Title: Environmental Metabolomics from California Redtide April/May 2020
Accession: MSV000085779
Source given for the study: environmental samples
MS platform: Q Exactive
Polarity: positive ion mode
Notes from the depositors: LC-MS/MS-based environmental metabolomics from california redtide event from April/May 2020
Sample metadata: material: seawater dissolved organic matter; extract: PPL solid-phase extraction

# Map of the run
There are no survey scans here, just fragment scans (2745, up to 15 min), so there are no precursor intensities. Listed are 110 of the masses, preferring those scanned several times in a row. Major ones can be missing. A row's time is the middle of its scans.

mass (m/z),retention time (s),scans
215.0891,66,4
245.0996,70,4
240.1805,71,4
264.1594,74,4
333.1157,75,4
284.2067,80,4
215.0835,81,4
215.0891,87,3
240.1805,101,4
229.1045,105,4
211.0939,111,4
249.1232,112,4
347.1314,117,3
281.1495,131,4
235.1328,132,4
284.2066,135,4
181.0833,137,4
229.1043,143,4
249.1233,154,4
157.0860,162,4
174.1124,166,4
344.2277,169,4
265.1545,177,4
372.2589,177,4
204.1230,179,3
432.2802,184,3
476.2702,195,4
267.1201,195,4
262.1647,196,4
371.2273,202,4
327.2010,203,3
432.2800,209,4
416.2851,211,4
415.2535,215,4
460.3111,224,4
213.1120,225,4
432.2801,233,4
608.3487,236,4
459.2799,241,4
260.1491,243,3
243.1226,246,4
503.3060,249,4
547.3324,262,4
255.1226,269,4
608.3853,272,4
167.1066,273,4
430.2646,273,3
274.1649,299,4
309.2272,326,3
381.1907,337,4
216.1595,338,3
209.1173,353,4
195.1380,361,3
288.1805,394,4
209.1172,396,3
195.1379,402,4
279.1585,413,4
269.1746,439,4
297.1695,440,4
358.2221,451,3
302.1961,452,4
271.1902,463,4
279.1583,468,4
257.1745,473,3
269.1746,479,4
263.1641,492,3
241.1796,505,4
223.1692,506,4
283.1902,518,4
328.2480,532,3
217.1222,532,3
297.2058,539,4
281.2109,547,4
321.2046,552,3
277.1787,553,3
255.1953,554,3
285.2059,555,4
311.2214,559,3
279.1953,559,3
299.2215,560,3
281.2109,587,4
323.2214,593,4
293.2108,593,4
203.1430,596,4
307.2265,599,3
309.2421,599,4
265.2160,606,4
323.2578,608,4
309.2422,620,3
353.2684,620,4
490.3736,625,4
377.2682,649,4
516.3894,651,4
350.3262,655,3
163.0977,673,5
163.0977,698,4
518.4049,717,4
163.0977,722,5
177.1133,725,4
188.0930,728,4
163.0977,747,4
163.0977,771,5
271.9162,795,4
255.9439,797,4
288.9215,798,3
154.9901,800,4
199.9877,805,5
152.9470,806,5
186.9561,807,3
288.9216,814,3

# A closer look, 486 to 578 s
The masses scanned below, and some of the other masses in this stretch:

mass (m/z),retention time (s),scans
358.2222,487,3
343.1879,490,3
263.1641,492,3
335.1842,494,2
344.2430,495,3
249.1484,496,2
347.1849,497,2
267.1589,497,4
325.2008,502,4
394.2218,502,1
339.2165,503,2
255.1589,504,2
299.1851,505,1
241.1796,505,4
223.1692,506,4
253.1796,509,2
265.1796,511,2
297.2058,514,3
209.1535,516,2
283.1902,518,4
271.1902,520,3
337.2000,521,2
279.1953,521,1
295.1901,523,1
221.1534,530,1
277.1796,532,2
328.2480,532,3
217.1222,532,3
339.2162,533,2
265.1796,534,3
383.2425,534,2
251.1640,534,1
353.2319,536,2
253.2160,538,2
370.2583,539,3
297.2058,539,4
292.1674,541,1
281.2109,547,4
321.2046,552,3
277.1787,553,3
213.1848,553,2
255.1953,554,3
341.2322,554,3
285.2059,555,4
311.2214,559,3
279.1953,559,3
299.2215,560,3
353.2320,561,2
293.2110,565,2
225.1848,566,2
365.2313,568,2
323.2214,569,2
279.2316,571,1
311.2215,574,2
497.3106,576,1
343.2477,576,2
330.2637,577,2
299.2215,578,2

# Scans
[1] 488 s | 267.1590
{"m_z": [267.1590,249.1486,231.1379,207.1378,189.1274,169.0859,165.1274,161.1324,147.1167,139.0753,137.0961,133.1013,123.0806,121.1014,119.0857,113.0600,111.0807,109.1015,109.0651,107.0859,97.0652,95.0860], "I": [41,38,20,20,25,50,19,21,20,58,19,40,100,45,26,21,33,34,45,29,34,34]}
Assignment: Ion formula C15H23O4+; adduct and structure open.
Peak assignments:
  267.1590 = precursor
  249.1486 = C15H21O3+
  231.1379 = C15H19O2+
  207.1378 = C13H19O2+
  189.1274 = C13H17O+
  169.0859 = C9H13O3+
  165.1274 = C11H17O+
  161.1324 = C12H17+
  147.1167 = C11H15+
  139.0753 = C8H11O2+
  119.0857 = C9H11+
  113.0600 = C6H9O2+
  111.0807 = C7H11O+
  109.1015 = C8H13+
  109.0651 = C7H9O+
  107.0859 = C8H11+
  97.0652 = C6H9O+
  95.0860 = C7H11+

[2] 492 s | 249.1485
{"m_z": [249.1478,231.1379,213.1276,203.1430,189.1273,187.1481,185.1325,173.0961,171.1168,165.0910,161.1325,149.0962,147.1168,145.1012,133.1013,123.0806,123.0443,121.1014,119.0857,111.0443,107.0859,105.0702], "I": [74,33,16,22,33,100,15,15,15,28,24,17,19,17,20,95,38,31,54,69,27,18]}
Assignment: Ion formula C15H21O3+; adduct and structure open.
Peak assignments:
  249.1478 = precursor
  231.1379 = C15H19O2+
  213.1276 = C15H17O+
  203.1430 = C14H19O+
  189.1273 = C13H17O+
  187.1481 = C14H19+
  185.1325 = C14H17+
  173.0961 = C12H13O+
  171.1168 = C13H15+
  165.0910 = C10H13O2+
  161.1325 = C12H17+
  147.1168 = C11H15+
  145.1012 = C11H13+
  123.0443 = C7H7O2+
  119.0857 = C9H11+
  111.0443 = C6H7O2+
  107.0859 = C8H11+
  105.0702 = C8H9+

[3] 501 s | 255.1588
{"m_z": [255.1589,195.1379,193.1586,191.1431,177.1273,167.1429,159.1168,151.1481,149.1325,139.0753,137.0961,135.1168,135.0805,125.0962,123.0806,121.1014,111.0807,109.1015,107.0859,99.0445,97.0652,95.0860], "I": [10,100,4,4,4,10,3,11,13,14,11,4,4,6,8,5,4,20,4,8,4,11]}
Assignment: Ion formula C14H23O4+; adduct and structure open.
Peak assignments:
  255.1589 = precursor
  195.1379 = C12H19O2+
  191.1431 = C13H19O+
  177.1273 = C12H17O+
  167.1429 = C11H19O+
  151.1481 = C11H19+
  149.1325 = C11H17+
  139.0753 = C8H11O2+
  125.0962 = C8H13O+
  109.1015 = C8H13+
  107.0859 = C8H11+
  99.0445 = C5H7O2+
  97.0652 = C6H9O+
  95.0860 = C7H11+

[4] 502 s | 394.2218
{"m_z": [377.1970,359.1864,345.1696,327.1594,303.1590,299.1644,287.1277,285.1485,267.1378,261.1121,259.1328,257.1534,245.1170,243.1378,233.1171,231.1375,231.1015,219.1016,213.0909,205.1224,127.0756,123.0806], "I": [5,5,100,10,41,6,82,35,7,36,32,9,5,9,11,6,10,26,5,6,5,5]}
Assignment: Ion C21H32NO6+, likely [M+NH4]+ of C21H28O6; structure open.
Peak assignments:
  377.1970 = C21H29O6+
  359.1864 = C21H27O5+
  345.1696 = C20H25O5+
  327.1594 = C20H23O4+
  303.1590 = C18H23O4+
  299.1644 = C19H23O3+
  285.1485 = C18H21O3+
  267.1378 = C18H19O2+
  261.1121 = C15H17O4+
  259.1328 = C16H19O3+
  257.1534 = C17H21O2+
  245.1170 = C15H17O3+
  243.1378 = C16H19O2+
  233.1171 = C14H17O3+
  231.1015 = C14H15O3+
  219.1016 = C13H15O3+
  213.0909 = C14H13O2+
  205.1224 = C13H17O2+
  127.0756 = C7H11O2+

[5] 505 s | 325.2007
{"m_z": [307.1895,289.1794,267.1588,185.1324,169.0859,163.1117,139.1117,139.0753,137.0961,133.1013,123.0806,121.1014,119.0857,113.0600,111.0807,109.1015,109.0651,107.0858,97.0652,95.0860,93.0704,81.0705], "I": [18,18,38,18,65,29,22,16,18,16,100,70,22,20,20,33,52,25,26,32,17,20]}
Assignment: Ion formula C18H29O5+; adduct and structure open.
Peak assignments:
  169.0859 = C9H13O3+
  163.1117 = C11H15O+
  139.1117 = C9H15O+
  139.0753 = C8H11O2+
  119.0857 = C9H11+
  113.0600 = C6H9O2+
  111.0807 = C7H11O+
  109.1015 = C8H13+
  109.0651 = C7H9O+
  107.0858 = C8H11+
  97.0652 = C6H9O+
  95.0860 = C7H11+
  93.0704 = C7H9+
  81.0705 = C6H9+

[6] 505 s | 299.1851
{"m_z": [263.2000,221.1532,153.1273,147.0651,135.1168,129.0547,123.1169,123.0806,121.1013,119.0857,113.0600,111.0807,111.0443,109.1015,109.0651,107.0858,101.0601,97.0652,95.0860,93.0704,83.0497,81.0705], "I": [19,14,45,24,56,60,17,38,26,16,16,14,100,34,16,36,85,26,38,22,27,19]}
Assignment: Ion formula C16H27O5+; adduct and structure open.
Peak assignments:
  221.1532 = C14H21O2+
  153.1273 = C10H17O+
  147.0651 = C6H11O4+
  135.1168 = C10H15+
  129.0547 = C6H9O3+
  123.1169 = C9H15+
  119.0857 = C9H11+
  113.0600 = C6H9O2+
  111.0807 = C7H11O+
  111.0443 = C6H7O2+
  109.1015 = C8H13+
  109.0651 = C7H9O+
  107.0858 = C8H11+
  101.0601 = C5H9O2+
  97.0652 = C6H9O+
  95.0860 = C7H11+
  93.0704 = C7H9+
  83.0497 = C5H7O+
  81.0705 = C6H9+

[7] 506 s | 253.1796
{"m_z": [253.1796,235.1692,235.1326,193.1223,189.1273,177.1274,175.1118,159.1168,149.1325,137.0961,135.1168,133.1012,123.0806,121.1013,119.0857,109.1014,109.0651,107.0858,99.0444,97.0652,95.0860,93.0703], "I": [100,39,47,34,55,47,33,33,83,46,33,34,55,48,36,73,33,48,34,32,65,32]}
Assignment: Ion C15H25O3+, likely [M+H]+ of C15H24O3; structure open.
Peak assignments:
  253.1796 = precursor
  235.1692 = C15H23O2+
  193.1223 = C12H17O2+
  189.1273 = C13H17O+
  177.1274 = C12H17O+
  175.1118 = C12H15O+
  159.1168 = C12H15+
  149.1325 = C11H17+
  135.1168 = C10H15+
  119.0857 = C9H11+
  109.1014 = C8H13+
  109.0651 = C7H9O+
  107.0858 = C8H11+
  99.0444 = C5H7O2+
  97.0652 = C6H9O+
  95.0860 = C7H11+
  93.0703 = C7H9+

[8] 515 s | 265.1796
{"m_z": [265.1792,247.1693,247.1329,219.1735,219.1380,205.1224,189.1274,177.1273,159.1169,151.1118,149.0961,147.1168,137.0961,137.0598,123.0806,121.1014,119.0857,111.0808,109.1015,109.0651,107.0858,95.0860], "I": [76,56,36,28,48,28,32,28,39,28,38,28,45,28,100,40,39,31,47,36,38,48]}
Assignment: Ion formula C16H25O3+; adduct and structure open.
Peak assignments:
  265.1792 = precursor
  247.1693 = C16H23O2+
  219.1380 = C14H19O2+
  205.1224 = C13H17O2+
  189.1274 = C13H17O+
  177.1273 = C12H17O+
  159.1169 = C12H15+
  151.1118 = C10H15O+
  147.1168 = C11H15+
  137.0598 = C8H9O2+
  119.0857 = C9H11+
  111.0808 = C7H11O+
  109.1015 = C8H13+
  109.0651 = C7H9O+
  107.0858 = C8H11+
  95.0860 = C7H11+

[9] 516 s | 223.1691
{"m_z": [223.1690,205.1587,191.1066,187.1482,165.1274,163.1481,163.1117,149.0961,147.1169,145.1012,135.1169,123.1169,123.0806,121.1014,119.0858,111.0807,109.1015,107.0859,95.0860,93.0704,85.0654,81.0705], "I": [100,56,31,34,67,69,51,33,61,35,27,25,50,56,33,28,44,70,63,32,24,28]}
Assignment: Ion formula C14H23O2+; adduct and structure open.
Peak assignments:
  223.1690 = precursor
  205.1587 = C14H21O+
  187.1482 = C14H19+
  165.1274 = C11H17O+
  163.1481 = C12H19+
  163.1117 = C11H15O+
  147.1169 = C11H15+
  145.1012 = C11H13+
  135.1169 = C10H15+
  123.1169 = C9H15+
  119.0858 = C9H11+
  111.0807 = C7H11O+
  109.1015 = C8H13+
  107.0859 = C8H11+
  95.0860 = C7H11+
  93.0704 = C7H9+
  85.0654 = C5H9O+
  81.0705 = C6H9+

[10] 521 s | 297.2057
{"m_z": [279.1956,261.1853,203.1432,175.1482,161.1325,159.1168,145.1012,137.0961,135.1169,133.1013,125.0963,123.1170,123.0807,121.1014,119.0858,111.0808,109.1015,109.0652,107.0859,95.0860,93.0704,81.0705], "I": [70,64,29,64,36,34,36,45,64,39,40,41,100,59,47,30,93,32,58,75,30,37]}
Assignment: Ion formula C17H29O4+; adduct and structure open.
Peak assignments:
  279.1956 = C17H27O3+
  261.1853 = C17H25O2+
  203.1432 = C14H19O+
  175.1482 = C13H19+
  161.1325 = C12H17+
  159.1168 = C12H15+
  145.1012 = C11H13+
  135.1169 = C10H15+
  125.0963 = C8H13O+
  123.1170 = C9H15+
  119.0858 = C9H11+
  111.0808 = C7H11O+
  109.1015 = C8H13+
  109.0652 = C7H9O+
  107.0859 = C8H11+
  95.0860 = C7H11+
  93.0704 = C7H9+
  81.0705 = C6H9+

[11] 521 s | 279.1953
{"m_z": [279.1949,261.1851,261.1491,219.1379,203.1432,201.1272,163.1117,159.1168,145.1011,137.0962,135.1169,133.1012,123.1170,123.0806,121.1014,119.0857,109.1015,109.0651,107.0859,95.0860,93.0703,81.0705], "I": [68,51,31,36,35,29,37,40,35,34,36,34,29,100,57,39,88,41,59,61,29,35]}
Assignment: Ion formula C17H27O3+; adduct and structure open.
Peak assignments:
  279.1949 = precursor
  261.1851 = C17H25O2+
  219.1379 = C14H19O2+
  203.1432 = C14H19O+
  201.1272 = C14H17O+
  163.1117 = C11H15O+
  159.1168 = C12H15+
  145.1011 = C11H13+
  135.1169 = C10H15+
  123.1170 = C9H15+
  119.0857 = C9H11+
  109.1015 = C8H13+
  109.0651 = C7H9O+
  107.0859 = C8H11+
  95.0860 = C7H11+
  93.0703 = C7H9+
  81.0705 = C6H9+

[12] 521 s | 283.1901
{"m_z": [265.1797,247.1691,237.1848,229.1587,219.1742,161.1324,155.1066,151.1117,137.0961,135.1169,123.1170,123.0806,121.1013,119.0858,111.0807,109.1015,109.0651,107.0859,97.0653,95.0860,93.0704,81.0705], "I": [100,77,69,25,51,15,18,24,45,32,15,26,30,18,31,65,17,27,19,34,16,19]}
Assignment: Ion formula C16H27O4+; adduct and structure open.
Peak assignments:
  265.1797 = C16H25O3+
  247.1691 = C16H23O2+
  237.1848 = C15H25O2+
  229.1587 = C16H21O+
  219.1742 = C15H23O+
  161.1324 = C12H17+
  155.1066 = C9H15O2+
  151.1117 = C10H15O+
  135.1169 = C10H15+
  123.1170 = C9H15+
  119.0858 = C9H11+
  111.0807 = C7H11O+
  109.1015 = C8H13+
  109.0651 = C7H9O+
  107.0859 = C8H11+
  97.0653 = C6H9O+
  95.0860 = C7H11+
  93.0704 = C7H9+
  81.0705 = C6H9+

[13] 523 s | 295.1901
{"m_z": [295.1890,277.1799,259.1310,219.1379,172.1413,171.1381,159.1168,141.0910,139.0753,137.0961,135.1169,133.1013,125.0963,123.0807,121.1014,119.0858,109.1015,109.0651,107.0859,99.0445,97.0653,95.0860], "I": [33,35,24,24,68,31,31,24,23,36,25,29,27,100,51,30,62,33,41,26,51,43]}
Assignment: Ion formula C17H27O4+; adduct and structure open.
Peak assignments:
  295.1890 = precursor
  277.1799 = C17H25O3+
  219.1379 = C14H19O2+
  171.1381 = C10H19O2+
  159.1168 = C12H15+
  141.0910 = C8H13O2+
  139.0753 = C8H11O2+
  135.1169 = C10H15+
  125.0963 = C8H13O+
  119.0858 = C9H11+
  109.1015 = C8H13+
  109.0651 = C7H9O+
  107.0859 = C8H11+
  99.0445 = C5H7O2+
  97.0653 = C6H9O+
  95.0860 = C7H11+

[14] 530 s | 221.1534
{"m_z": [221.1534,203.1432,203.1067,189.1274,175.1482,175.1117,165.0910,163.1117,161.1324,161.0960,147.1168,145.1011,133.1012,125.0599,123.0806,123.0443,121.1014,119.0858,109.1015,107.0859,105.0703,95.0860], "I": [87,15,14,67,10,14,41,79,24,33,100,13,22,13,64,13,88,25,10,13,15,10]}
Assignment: Ion formula C14H21O2+; adduct and structure open.
Peak assignments:
  221.1534 = precursor
  203.1432 = C14H19O+
  189.1274 = C13H17O+
  175.1482 = C13H19+
  175.1117 = C12H15O+
  165.0910 = C10H13O2+
  163.1117 = C11H15O+
  161.1324 = C12H17+
  161.0960 = C11H13O+
  147.1168 = C11H15+
  145.1011 = C11H13+
  125.0599 = C7H9O2+
  123.0443 = C7H7O2+
  119.0858 = C9H11+
  109.1015 = C8H13+
  107.0859 = C8H11+
  105.0703 = C8H9+
  95.0860 = C7H11+

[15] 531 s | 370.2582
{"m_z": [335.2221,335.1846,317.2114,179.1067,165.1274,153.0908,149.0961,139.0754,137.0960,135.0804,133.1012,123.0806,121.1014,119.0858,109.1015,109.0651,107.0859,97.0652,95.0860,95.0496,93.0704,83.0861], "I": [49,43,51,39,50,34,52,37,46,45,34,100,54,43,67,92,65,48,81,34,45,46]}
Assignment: Ion formula C20H36NO5+; adduct and structure open.
Peak assignments:
  335.2221 = C20H31O4+
  317.2114 = C20H29O3+
  179.1067 = C11H15O2+
  165.1274 = C11H17O+
  153.0908 = C9H13O2+
  139.0754 = C8H11O2+
  119.0858 = C9H11+
  109.1015 = C8H13+
  109.0651 = C7H9O+
  107.0859 = C8H11+
  97.0652 = C6H9O+
  95.0860 = C7H11+
  95.0496 = C6H7O+
  93.0704 = C7H9+
  83.0861 = C6H11+

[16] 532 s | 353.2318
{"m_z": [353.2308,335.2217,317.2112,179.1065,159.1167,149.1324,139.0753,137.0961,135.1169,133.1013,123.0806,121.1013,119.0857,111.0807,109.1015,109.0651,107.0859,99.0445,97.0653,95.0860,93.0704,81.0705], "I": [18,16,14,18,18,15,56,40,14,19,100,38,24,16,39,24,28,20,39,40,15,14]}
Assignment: Ion formula C20H33O5+; adduct and structure open.
Peak assignments:
  353.2308 = precursor
  335.2217 = C20H31O4+
  317.2112 = C20H29O3+
  179.1065 = C11H15O2+
  159.1167 = C12H15+
  149.1324 = C11H17+
  139.0753 = C8H11O2+
  135.1169 = C10H15+
  119.0857 = C9H11+
  111.0807 = C7H11O+
  109.1015 = C8H13+
  109.0651 = C7H9O+
  107.0859 = C8H11+
  99.0445 = C5H7O2+
  97.0653 = C6H9O+
  95.0860 = C7H11+
  93.0704 = C7H9+
  81.0705 = C6H9+

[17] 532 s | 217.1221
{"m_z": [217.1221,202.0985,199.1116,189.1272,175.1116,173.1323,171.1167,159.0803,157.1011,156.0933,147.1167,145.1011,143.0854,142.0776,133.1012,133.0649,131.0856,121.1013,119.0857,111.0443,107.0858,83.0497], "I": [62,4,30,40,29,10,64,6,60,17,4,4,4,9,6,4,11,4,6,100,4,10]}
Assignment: Ion formula C14H17O2+; adduct and structure open.
Peak assignments:
  217.1221 = precursor
  199.1116 = C14H15O+
  189.1272 = C13H17O+
  175.1116 = C12H15O+
  173.1323 = C13H17+
  171.1167 = C13H15+
  159.0803 = C11H11O+
  157.1011 = C12H13+
  156.0933 = C12H12+•
  145.1011 = C11H13+
  143.0854 = C11H11+
  133.0649 = C9H9O+
  131.0856 = C10H11+
  119.0857 = C9H11+
  111.0443 = C6H7O2+
  83.0497 = C5H7O+

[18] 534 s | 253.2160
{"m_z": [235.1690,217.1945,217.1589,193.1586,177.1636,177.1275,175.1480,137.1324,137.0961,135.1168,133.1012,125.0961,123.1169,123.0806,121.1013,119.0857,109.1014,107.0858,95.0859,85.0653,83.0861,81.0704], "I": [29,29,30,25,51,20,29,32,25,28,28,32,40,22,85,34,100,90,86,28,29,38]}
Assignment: Ion formula C16H29O2+; adduct and structure open.
Peak assignments:
  193.1586 = C13H21O+
  177.1636 = C13H21+
  175.1480 = C13H19+
  137.1324 = C10H17+
  135.1168 = C10H15+
  125.0961 = C8H13O+
  123.1169 = C9H15+
  119.0857 = C9H11+
  109.1014 = C8H13+
  107.0858 = C8H11+
  95.0859 = C7H11+
  85.0653 = C5H9O+
  83.0861 = C6H11+
  81.0704 = C6H9+

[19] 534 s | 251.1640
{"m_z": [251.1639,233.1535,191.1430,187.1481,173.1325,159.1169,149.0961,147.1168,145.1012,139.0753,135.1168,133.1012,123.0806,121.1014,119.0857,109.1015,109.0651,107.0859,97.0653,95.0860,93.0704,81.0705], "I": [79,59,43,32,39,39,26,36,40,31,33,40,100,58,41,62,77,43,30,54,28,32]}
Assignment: Ion formula C15H23O3+; adduct and structure open.
Peak assignments:
  251.1639 = precursor
  233.1535 = C15H21O2+
  191.1430 = C13H19O+
  187.1481 = C14H19+
  173.1325 = C13H17+
  159.1169 = C12H15+
  147.1168 = C11H15+
  145.1012 = C11H13+
  139.0753 = C8H11O2+
  135.1168 = C10H15+
  119.0857 = C9H11+
  109.1015 = C8H13+
  109.0651 = C7H9O+
  107.0859 = C8H11+
  97.0653 = C6H9O+
  95.0860 = C7H11+
  93.0704 = C7H9+
  81.0705 = C6H9+

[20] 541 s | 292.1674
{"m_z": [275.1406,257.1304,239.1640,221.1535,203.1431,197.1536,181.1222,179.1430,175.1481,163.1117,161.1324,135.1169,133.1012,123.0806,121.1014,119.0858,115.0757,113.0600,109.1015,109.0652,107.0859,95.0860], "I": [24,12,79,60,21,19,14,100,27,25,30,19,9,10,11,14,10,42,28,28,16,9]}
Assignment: Neutral losses: NH3 to 275.1406, H2O + NH3 to 257.1304. Fragments with one fitting formula: 163.1117 C11H15O+, 161.1324 C12H17+, 135.1169 C10H15+, 119.0858 C9H11+, 115.0757 C6H11O2+, 113.0600 C6H9O2+, 109.1015 C8H13+, 109.0652 C7H9O+, 107.0859 C8H11+, 95.0860 C7H11+. No formula scored well. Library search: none.

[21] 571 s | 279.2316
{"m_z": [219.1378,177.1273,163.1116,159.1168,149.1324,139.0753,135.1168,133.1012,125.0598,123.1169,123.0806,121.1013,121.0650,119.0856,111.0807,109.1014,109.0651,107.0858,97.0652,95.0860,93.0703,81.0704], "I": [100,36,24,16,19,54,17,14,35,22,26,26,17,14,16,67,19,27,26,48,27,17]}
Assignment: Ion formula C18H31O2+; adduct and structure open.
Peak assignments:
  177.1273 = C12H17O+
  163.1116 = C11H15O+
  149.1324 = C11H17+
  139.0753 = C8H11O2+
  135.1168 = C10H15+
  125.0598 = C7H9O2+
  123.1169 = C9H15+
  121.0650 = C8H9O+
  119.0856 = C9H11+
  111.0807 = C7H11O+
  109.1014 = C8H13+
  109.0651 = C7H9O+
  107.0858 = C8H11+
  97.0652 = C6H9O+
  95.0860 = C7H11+
  93.0703 = C7H9+
  81.0704 = C6H9+

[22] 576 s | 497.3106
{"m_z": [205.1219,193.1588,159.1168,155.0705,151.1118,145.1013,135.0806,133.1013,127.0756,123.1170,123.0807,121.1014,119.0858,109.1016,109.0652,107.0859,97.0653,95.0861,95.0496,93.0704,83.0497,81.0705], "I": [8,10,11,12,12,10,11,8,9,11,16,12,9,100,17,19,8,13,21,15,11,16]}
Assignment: Ion C27H45O8+, likely [M+H]+ of C27H44O8; structure open.
Peak assignments:
  205.1219 = C13H17O2+
  193.1588 = C13H21O+
  159.1168 = C12H15+
  155.0705 = C8H11O3+
  151.1118 = C10H15O+
  145.1013 = C11H13+
  127.0756 = C7H11O2+
  123.1170 = C9H15+
  119.0858 = C9H11+
  109.1016 = C8H13+
  109.0652 = C7H9O+
  107.0859 = C8H11+
  97.0653 = C6H9O+
  95.0861 = C7H11+
  95.0496 = C6H7O+
  93.0704 = C7H9+
  83.0497 = C5H7O+
  81.0705 = C6H9+

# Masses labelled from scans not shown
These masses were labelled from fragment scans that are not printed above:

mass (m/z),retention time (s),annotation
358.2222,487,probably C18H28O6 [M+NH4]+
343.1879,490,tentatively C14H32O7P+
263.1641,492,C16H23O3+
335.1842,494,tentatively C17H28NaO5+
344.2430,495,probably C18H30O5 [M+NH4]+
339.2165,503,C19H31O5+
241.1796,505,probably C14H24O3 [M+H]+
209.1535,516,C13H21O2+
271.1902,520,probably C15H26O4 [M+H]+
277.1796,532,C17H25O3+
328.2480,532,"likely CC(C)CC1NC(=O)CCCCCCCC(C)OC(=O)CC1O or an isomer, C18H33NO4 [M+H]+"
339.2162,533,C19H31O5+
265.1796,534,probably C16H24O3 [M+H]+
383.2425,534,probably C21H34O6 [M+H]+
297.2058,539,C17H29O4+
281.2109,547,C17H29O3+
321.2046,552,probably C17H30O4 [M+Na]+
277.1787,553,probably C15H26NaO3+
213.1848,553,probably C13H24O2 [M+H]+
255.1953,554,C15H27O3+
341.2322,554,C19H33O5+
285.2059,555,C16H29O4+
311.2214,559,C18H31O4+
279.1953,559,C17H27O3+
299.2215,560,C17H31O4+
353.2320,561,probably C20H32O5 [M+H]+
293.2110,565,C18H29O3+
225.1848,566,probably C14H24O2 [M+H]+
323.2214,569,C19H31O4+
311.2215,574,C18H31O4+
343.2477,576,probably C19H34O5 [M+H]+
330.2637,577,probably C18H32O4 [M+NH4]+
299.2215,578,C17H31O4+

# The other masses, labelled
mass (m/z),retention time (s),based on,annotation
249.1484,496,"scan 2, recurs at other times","C15H21O3+ (perhaps background, or a peak's tail)"
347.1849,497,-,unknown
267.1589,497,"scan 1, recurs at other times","C15H23O4+ (perhaps background, or a peak's tail)"
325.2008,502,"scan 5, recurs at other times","C18H29O5+ (perhaps background, or a peak's tail)"
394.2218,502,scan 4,probably C21H28O6 [M+NH4]+
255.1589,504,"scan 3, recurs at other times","C14H23O4+ (perhaps background, or a peak's tail)"
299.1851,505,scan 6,C16H27O5+
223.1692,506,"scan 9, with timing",probably [M+H-H2O]+ of the molecule that gives 241.1796 (C14H24O3)
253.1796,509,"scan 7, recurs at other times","probably C15H24O3 [M+H]+ (perhaps background, or a peak's tail)"
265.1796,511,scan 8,C16H25O3+
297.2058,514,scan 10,C17H29O4+
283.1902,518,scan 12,C16H27O4+
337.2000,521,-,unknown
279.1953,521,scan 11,C17H27O3+
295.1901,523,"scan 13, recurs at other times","C17H27O4+ (perhaps background, or a peak's tail)"
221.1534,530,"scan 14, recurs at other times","C14H21O2+ (perhaps background, or a peak's tail)"
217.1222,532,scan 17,C14H17O2+
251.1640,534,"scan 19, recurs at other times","C15H23O3+ (perhaps background, or a peak's tail)"
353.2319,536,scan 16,C20H33O5+
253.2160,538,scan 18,C16H29O2+
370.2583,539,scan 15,C20H36NO5+
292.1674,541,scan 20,unknown
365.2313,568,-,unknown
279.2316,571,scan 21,C18H31O2+
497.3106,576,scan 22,probably C27H44O8 [M+H]+

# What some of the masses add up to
- At 505 s, 2 masses probably come from one molecule, C14H24O3: 241.1796 [M+H]+ and 223.1692 [M+H-H2O]+.